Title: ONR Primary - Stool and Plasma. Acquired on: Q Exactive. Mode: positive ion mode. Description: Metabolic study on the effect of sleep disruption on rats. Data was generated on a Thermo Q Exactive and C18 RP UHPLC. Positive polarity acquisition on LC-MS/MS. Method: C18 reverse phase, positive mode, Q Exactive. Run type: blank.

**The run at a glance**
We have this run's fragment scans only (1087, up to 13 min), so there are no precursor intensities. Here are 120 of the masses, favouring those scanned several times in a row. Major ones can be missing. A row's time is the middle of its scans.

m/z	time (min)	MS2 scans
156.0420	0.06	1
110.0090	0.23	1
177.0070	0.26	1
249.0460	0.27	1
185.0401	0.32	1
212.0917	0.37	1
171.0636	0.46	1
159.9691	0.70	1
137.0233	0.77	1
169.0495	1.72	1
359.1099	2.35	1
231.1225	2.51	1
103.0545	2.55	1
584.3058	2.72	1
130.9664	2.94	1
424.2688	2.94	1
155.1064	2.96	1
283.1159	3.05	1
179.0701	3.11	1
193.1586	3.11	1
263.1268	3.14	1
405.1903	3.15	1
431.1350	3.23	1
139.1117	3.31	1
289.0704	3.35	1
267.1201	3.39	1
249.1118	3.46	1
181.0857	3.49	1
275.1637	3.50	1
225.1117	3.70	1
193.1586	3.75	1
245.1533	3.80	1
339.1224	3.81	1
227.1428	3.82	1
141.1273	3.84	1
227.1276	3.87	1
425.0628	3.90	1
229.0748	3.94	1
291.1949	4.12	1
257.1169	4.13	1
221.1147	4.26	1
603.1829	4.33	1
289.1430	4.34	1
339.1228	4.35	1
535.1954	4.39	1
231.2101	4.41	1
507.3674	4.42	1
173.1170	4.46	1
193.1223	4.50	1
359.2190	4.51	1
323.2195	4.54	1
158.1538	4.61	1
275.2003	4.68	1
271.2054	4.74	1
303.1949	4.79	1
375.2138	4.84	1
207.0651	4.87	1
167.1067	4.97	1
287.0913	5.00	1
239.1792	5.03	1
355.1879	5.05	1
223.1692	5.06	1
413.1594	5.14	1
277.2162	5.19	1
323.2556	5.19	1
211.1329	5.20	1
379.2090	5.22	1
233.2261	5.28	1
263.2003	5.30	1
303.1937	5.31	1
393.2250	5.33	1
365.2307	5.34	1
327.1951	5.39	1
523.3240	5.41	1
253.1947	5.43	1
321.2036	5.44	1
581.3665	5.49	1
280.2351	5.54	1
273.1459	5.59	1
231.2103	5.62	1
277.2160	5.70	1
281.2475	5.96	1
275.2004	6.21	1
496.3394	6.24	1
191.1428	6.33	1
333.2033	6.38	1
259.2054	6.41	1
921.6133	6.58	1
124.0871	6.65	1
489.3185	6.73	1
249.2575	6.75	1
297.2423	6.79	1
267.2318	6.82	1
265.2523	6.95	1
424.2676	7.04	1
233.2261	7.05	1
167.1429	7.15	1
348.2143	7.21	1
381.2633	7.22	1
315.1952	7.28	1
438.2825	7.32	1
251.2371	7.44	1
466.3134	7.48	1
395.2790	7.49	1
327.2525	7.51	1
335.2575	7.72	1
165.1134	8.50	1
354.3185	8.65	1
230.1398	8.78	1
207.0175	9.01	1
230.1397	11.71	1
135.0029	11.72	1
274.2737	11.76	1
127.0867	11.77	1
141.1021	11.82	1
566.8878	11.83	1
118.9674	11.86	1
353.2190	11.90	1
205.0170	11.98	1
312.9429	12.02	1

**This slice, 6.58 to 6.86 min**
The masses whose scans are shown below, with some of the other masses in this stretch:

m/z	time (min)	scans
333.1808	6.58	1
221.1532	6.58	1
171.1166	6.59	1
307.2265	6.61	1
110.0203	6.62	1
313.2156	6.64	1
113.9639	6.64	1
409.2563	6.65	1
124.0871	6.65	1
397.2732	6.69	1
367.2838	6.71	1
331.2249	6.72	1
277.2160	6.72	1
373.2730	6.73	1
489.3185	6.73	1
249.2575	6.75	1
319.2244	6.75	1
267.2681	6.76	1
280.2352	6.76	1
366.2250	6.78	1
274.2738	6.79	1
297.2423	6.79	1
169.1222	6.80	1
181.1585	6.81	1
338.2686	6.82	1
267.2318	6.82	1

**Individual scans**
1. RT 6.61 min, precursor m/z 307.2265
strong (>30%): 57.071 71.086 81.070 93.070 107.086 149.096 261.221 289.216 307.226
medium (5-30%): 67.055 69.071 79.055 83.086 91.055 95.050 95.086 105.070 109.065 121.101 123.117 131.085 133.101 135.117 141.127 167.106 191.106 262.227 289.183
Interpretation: The ion is C19H31O3+.
Assigned peaks: 307.226: C19H31O3+ precursor; 191.106: C12H15O2+; 149.096: C10H13O+; 141.127: C9H17O+; 135.117: C10H15+; 133.101: C10H13+; 131.085: C10H11+; 123.117: C9H15+; 121.101: C9H13+; 109.065: C7H9O+; 107.086: C8H11+; 105.070: C8H9+; 95.086: C7H11+; 95.050: C6H7O+; 93.070: C7H9+; 91.055: C7H7+; 83.086: C6H11+; 81.070: C6H9+; 79.055: C6H7+; 71.086: C5H11+; 69.071: C5H9+; 67.055: C5H7+; 57.071: C4H9+

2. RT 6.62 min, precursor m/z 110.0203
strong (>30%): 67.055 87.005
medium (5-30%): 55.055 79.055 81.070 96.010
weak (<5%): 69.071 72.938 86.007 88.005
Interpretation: Unassigned.

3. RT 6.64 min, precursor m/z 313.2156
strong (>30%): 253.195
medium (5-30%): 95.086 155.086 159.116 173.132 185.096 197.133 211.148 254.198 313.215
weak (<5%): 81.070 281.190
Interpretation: The ion is C21H29O2+.
Assigned peaks: 313.215: C21H29O2+ precursor; 281.190: C20H25O+; 253.195: C19H25+; 211.148: C16H19+; 197.133: C15H17+; 185.096: C13H13O+; 159.116: C12H15+; 155.086: C12H11+; 95.086: C7H11+; 81.070: C6H9+

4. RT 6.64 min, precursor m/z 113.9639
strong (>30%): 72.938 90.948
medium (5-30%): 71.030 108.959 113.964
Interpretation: Likely iron adduct ion: FeC2H4NO+.

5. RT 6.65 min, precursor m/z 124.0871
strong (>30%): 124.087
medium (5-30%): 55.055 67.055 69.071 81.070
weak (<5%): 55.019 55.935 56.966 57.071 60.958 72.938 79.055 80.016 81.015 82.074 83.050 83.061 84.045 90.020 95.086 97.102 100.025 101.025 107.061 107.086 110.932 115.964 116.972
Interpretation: Ion C6H10N3+, likely [M+H]+ of C6H9N3; structure open.

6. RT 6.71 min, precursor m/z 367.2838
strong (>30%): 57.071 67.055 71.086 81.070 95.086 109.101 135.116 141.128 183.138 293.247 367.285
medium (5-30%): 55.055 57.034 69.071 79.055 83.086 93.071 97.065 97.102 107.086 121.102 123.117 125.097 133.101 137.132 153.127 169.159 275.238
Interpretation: Ion C22H39O4+, likely [M+H]+ of C22H38O4; structure open.
Assigned peaks: 367.285: C22H39O4+ precursor; 275.238: C19H31O+; 183.138: C11H19O2+; 169.159: C11H21O+; 153.127: C10H17O+; 141.128: C9H17O+; 137.132: C10H17+; 135.116: C10H15+; 133.101: C10H13+; 125.097: C8H13O+; 123.117: C9H15+; 121.102: C9H13+; 109.101: C8H13+; 107.086: C8H11+; 97.102: C7H13+; 97.065: C6H9O+; 95.086: C7H11+; 93.071: C7H9+; 83.086: C6H11+; 81.070: C6H9+; 79.055: C6H7+; 71.086: C5H11+; 69.071: C5H9+; 67.055: C5H7+; 57.071: C4H9+; 57.034: C3H5O+; 55.055: C4H7+

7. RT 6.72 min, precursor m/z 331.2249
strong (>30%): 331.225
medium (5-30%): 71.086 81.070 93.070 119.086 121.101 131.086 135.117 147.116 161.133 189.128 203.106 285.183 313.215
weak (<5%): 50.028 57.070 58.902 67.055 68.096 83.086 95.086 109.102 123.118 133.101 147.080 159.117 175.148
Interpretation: Best ion formula, uncertain: C19H32NaO3+. Another ion of the same compound would help confirm this.
Assigned peaks: 331.225: C19H32NaO3+ precursor; 313.215: C19H30NaO2+; 285.183: C17H26NaO2+; 189.128: C13H17O+; 175.148: C13H19+; 161.133: C12H17+; 159.117: C12H15+; 147.080: C10H11O+; 135.117: C10H15+; 133.101: C10H13+; 131.086: C10H11+; 123.118: C9H15+; 121.101: C9H13+; 119.086: C9H11+; 109.102: C8H13+; 95.086: C7H11+; 93.070: C7H9+; 83.086: C6H11+; 81.070: C6H9+; 71.086: C5H11+; 67.055: C5H7+; 57.070: C4H9+

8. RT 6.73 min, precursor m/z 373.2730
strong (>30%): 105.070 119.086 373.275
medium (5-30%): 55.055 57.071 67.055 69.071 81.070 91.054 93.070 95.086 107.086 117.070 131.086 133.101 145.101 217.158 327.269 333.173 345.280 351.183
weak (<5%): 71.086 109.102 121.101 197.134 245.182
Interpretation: The ion is C24H37O3+.
Assigned peaks: 373.275: C24H37O3+ precursor; 345.280: C23H37O2+; 327.269: C23H35O+; 217.158: C15H21O+; 197.134: C15H17+; 145.101: C11H13+; 133.101: C10H13+; 131.086: C10H11+; 121.101: C9H13+; 119.086: C9H11+; 117.070: C9H9+; 109.102: C8H13+; 107.086: C8H11+; 105.070: C8H9+; 95.086: C7H11+; 93.070: C7H9+; 91.054: C7H7+; 81.070: C6H9+; 71.086: C5H11+; 69.071: C5H9+; 67.055: C5H7+; 57.071: C4H9+; 55.055: C4H7+

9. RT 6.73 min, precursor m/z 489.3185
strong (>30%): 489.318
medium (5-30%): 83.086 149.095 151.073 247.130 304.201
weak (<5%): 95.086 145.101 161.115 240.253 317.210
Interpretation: By mass alone: 95.086 C7H11+, 83.086 C6H11+.

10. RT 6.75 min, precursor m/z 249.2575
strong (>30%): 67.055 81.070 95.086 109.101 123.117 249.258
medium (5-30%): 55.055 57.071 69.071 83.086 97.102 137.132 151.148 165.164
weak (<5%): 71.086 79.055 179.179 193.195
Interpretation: The ion is C18H33+.
Assigned peaks: 249.258: C18H33+ precursor; 193.195: C14H25+; 179.179: C13H23+; 165.164: C12H21+; 151.148: C11H19+; 137.132: C10H17+; 123.117: C9H15+; 109.101: C8H13+; 97.102: C7H13+; 95.086: C7H11+; 83.086: C6H11+; 81.070: C6H9+; 79.055: C6H7+; 71.086: C5H11+; 69.071: C5H9+; 67.055: C5H7+; 57.071: C4H9+; 55.055: C4H7+

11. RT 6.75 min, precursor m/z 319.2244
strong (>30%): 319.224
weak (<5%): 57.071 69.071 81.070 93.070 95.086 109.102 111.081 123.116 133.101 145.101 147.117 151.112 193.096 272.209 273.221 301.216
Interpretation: The ion is C18H32NaO3+. Another ion of the same compound would help confirm this.
Assigned peaks: 319.224: C18H32NaO3+ precursor; 151.112: C10H15O+; 147.117: C11H15+; 145.101: C11H13+; 133.101: C10H13+; 123.116: C9H15+; 111.081: C7H11O+; 109.102: C8H13+; 95.086: C7H11+; 93.070: C7H9+; 81.070: C6H9+; 69.071: C5H9+; 57.071: C4H9+

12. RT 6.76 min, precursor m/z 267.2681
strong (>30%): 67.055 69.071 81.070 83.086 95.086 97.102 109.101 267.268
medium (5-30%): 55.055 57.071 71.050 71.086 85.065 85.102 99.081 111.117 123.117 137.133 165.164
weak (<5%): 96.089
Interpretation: The ion is C18H35O+.
Assigned peaks: 267.268: C18H35O+ precursor; 165.164: C12H21+; 137.133: C10H17+; 123.117: C9H15+; 111.117: C8H15+; 109.101: C8H13+; 99.081: C6H11O+; 97.102: C7H13+; 95.086: C7H11+; 85.102: C6H13+; 85.065: C5H9O+; 83.086: C6H11+; 81.070: C6H9+; 71.086: C5H11+; 71.050: C4H7O+; 69.071: C5H9+; 67.055: C5H7+; 57.071: C4H9+; 55.055: C4H7+

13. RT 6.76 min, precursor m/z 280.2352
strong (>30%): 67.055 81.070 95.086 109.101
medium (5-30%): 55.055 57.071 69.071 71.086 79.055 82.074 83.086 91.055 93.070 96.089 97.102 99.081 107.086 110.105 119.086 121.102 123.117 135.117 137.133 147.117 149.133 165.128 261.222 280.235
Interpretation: The ion is C18H31O2+. What was isolated is the M+1 isotope of that ion.

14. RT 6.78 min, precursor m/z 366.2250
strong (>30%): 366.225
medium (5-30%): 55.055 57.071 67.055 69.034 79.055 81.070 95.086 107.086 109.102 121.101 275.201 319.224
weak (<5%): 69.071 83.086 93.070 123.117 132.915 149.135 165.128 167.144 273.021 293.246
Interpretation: By mass alone: 167.144 C11H19O+, 165.128 C11H17O+, 123.117 C9H15+, 121.101 C9H13+, 109.102 C8H13+, 107.086 C8H11+, 95.086 C7H11+, 93.070 C7H9+, 83.086 C6H11+, 81.070 C6H9+, 79.055 C6H7+, 69.034 C4H5O+, 67.055 C5H7+.

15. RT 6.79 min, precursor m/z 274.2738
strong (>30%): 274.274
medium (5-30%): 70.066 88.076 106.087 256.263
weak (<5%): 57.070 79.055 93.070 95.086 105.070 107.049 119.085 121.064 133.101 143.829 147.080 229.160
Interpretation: The ion is C16H36NO2+.
Assigned peaks: 274.274: C16H36NO2+ precursor; 256.263: C16H34NO+; 95.086: C7H11+; 93.070: C7H9+; 79.055: C6H7+; 57.070: C4H9+

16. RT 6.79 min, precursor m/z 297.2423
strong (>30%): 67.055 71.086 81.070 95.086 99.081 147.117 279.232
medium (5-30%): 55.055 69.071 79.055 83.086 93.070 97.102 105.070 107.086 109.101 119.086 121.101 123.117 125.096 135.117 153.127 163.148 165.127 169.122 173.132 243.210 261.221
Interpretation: The ion is C18H33O3+.
Assigned peaks: 279.232: C18H31O2+; 261.221: C18H29O+; 243.210: C18H27+; 169.122: C10H17O2+; 165.127: C11H17O+; 163.148: C12H19+; 153.127: C10H17O+; 147.117: C11H15+; 135.117: C10H15+; 125.096: C8H13O+; 123.117: C9H15+; 121.101: C9H13+; 119.086: C9H11+; 109.101: C8H13+; 107.086: C8H11+; 105.070: C8H9+; 99.081: C6H11O+; 97.102: C7H13+; 95.086: C7H11+; 93.070: C7H9+; 83.086: C6H11+; 81.070: C6H9+; 79.055: C6H7+; 71.086: C5H11+; 69.071: C5H9+; 67.055: C5H7+; 55.055: C4H7+

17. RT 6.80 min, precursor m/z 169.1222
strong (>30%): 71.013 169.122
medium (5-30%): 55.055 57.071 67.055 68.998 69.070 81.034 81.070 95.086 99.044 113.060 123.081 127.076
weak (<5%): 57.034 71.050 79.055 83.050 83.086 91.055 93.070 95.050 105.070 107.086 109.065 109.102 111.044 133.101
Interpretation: Ion C10H17O2+, likely [M+H]+ of C10H16O2; structure open.
Assigned peaks: 169.122: C10H17O2+ precursor; 133.101: C10H13+; 127.076: C7H11O2+; 123.081: C8H11O+; 113.060: C6H9O2+; 111.044: C6H7O2+; 109.102: C8H13+; 109.065: C7H9O+; 107.086: C8H11+; 105.070: C8H9+; 99.044: C5H7O2+; 95.086: C7H11+; 95.050: C6H7O+; 93.070: C7H9+; 91.055: C7H7+; 83.086: C6H11+; 83.050: C5H7O+; 81.070: C6H9+; 81.034: C5H5O+; 79.055: C6H7+; 71.050: C4H7O+; 71.013: C3H3O2+; 69.070: C5H9+; 68.998: C3HO2+; 67.055: C5H7+; 57.071: C4H9+; 57.034: C3H5O+; 55.055: C4H7+

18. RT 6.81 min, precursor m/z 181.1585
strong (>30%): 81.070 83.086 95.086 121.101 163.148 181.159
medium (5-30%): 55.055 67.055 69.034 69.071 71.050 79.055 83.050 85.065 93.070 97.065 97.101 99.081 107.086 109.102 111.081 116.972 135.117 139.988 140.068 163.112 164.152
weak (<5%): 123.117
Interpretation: The ion is C12H21O+.
Assigned peaks: 181.159: C12H21O+ precursor; 163.148: C12H19+; 135.117: C10H15+; 123.117: C9H15+; 121.101: C9H13+; 111.081: C7H11O+; 109.102: C8H13+; 107.086: C8H11+; 99.081: C6H11O+; 97.101: C7H13+; 97.065: C6H9O+; 95.086: C7H11+; 93.070: C7H9+; 85.065: C5H9O+; 83.086: C6H11+; 83.050: C5H7O+; 81.070: C6H9+; 79.055: C6H7+; 71.050: C4H7O+; 69.071: C5H9+; 69.034: C4H5O+; 67.055: C5H7+; 55.055: C4H7+

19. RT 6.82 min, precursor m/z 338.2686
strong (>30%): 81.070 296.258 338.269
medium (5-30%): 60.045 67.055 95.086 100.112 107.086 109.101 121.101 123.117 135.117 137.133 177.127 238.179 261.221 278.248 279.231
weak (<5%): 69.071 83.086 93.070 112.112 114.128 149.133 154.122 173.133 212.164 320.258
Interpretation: The ion is C20H36NO3+.
Assigned peaks: 338.269: C20H36NO3+ precursor; 278.248: C18H32NO+; 261.221: C18H29O+; 212.164: C12H22NO2+; 177.127: C12H17O+; 173.133: C13H17+; 154.122: C9H16NO+; 149.133: C11H17+; 137.133: C10H17+; 135.117: C10H15+; 123.117: C9H15+; 121.101: C9H13+; 114.128: C7H16N+; 112.112: C7H14N+; 109.101: C8H13+; 107.086: C8H11+; 100.112: C6H14N+; 95.086: C7H11+; 93.070: C7H9+; 83.086: C6H11+; 81.070: C6H9+; 69.071: C5H9+; 67.055: C5H7+; 60.045: C2H6NO+

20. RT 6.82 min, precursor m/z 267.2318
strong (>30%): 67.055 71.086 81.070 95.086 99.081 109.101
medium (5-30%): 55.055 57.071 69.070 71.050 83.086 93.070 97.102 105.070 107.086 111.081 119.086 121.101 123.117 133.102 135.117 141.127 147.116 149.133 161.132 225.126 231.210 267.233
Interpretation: The ion is C17H31O2+.
Assigned peaks: 267.233: C17H31O2+ precursor; 149.133: C11H17+; 141.127: C9H17O+; 135.117: C10H15+; 133.102: C10H13+; 123.117: C9H15+; 121.101: C9H13+; 119.086: C9H11+; 111.081: C7H11O+; 109.101: C8H13+; 107.086: C8H11+; 105.070: C8H9+; 99.081: C6H11O+; 97.102: C7H13+; 95.086: C7H11+; 93.070: C7H9+; 83.086: C6H11+; 81.070: C6H9+; 71.086: C5H11+; 71.050: C4H7O+; 69.070: C5H9+; 67.055: C5H7+; 57.071: C4H9+; 55.055: C4H7+
Structure candidates for C17H32O3 [M+H-H2O]+, most likely first: 10-oxoheptadecanoic acid, CCCCCCCC(=O)CCCCCCCCC(=O)O (in silico) (13%); 13-oxoheptadecanoic acid, CCCCC(=O)CCCCCCCCCCCC(=O)O (4%); none of these (83%)

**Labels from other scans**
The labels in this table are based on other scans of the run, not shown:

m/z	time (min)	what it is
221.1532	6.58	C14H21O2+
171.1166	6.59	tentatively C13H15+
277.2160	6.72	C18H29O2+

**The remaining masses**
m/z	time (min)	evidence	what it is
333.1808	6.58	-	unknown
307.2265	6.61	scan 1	C19H31O3+
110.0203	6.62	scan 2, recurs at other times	unknown (perhaps background, or a peak's tail)
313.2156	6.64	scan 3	C21H29O2+
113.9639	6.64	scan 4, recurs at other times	probably an iron adduct ion (perhaps background, or a peak's tail)
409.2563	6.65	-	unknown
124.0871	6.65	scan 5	probably C6H9N3 [M+H]+
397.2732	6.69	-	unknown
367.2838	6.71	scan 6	probably C22H38O4 [M+H]+
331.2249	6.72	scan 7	tentatively C19H32NaO3+
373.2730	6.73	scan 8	C24H37O3+
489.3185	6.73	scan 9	unknown
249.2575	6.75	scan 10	C18H33+
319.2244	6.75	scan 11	probably C18H32NaO3+
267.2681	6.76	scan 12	C18H35O+
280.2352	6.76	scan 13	perhaps an isotope peak of C18H31O2+
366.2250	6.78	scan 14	unknown
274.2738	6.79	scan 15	C16H36NO2+
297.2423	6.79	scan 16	C18H33O3+
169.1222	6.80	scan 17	probably C10H16O2 [M+H]+
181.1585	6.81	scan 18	C12H21O+
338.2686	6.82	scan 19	C20H36NO3+
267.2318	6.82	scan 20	C17H31O2+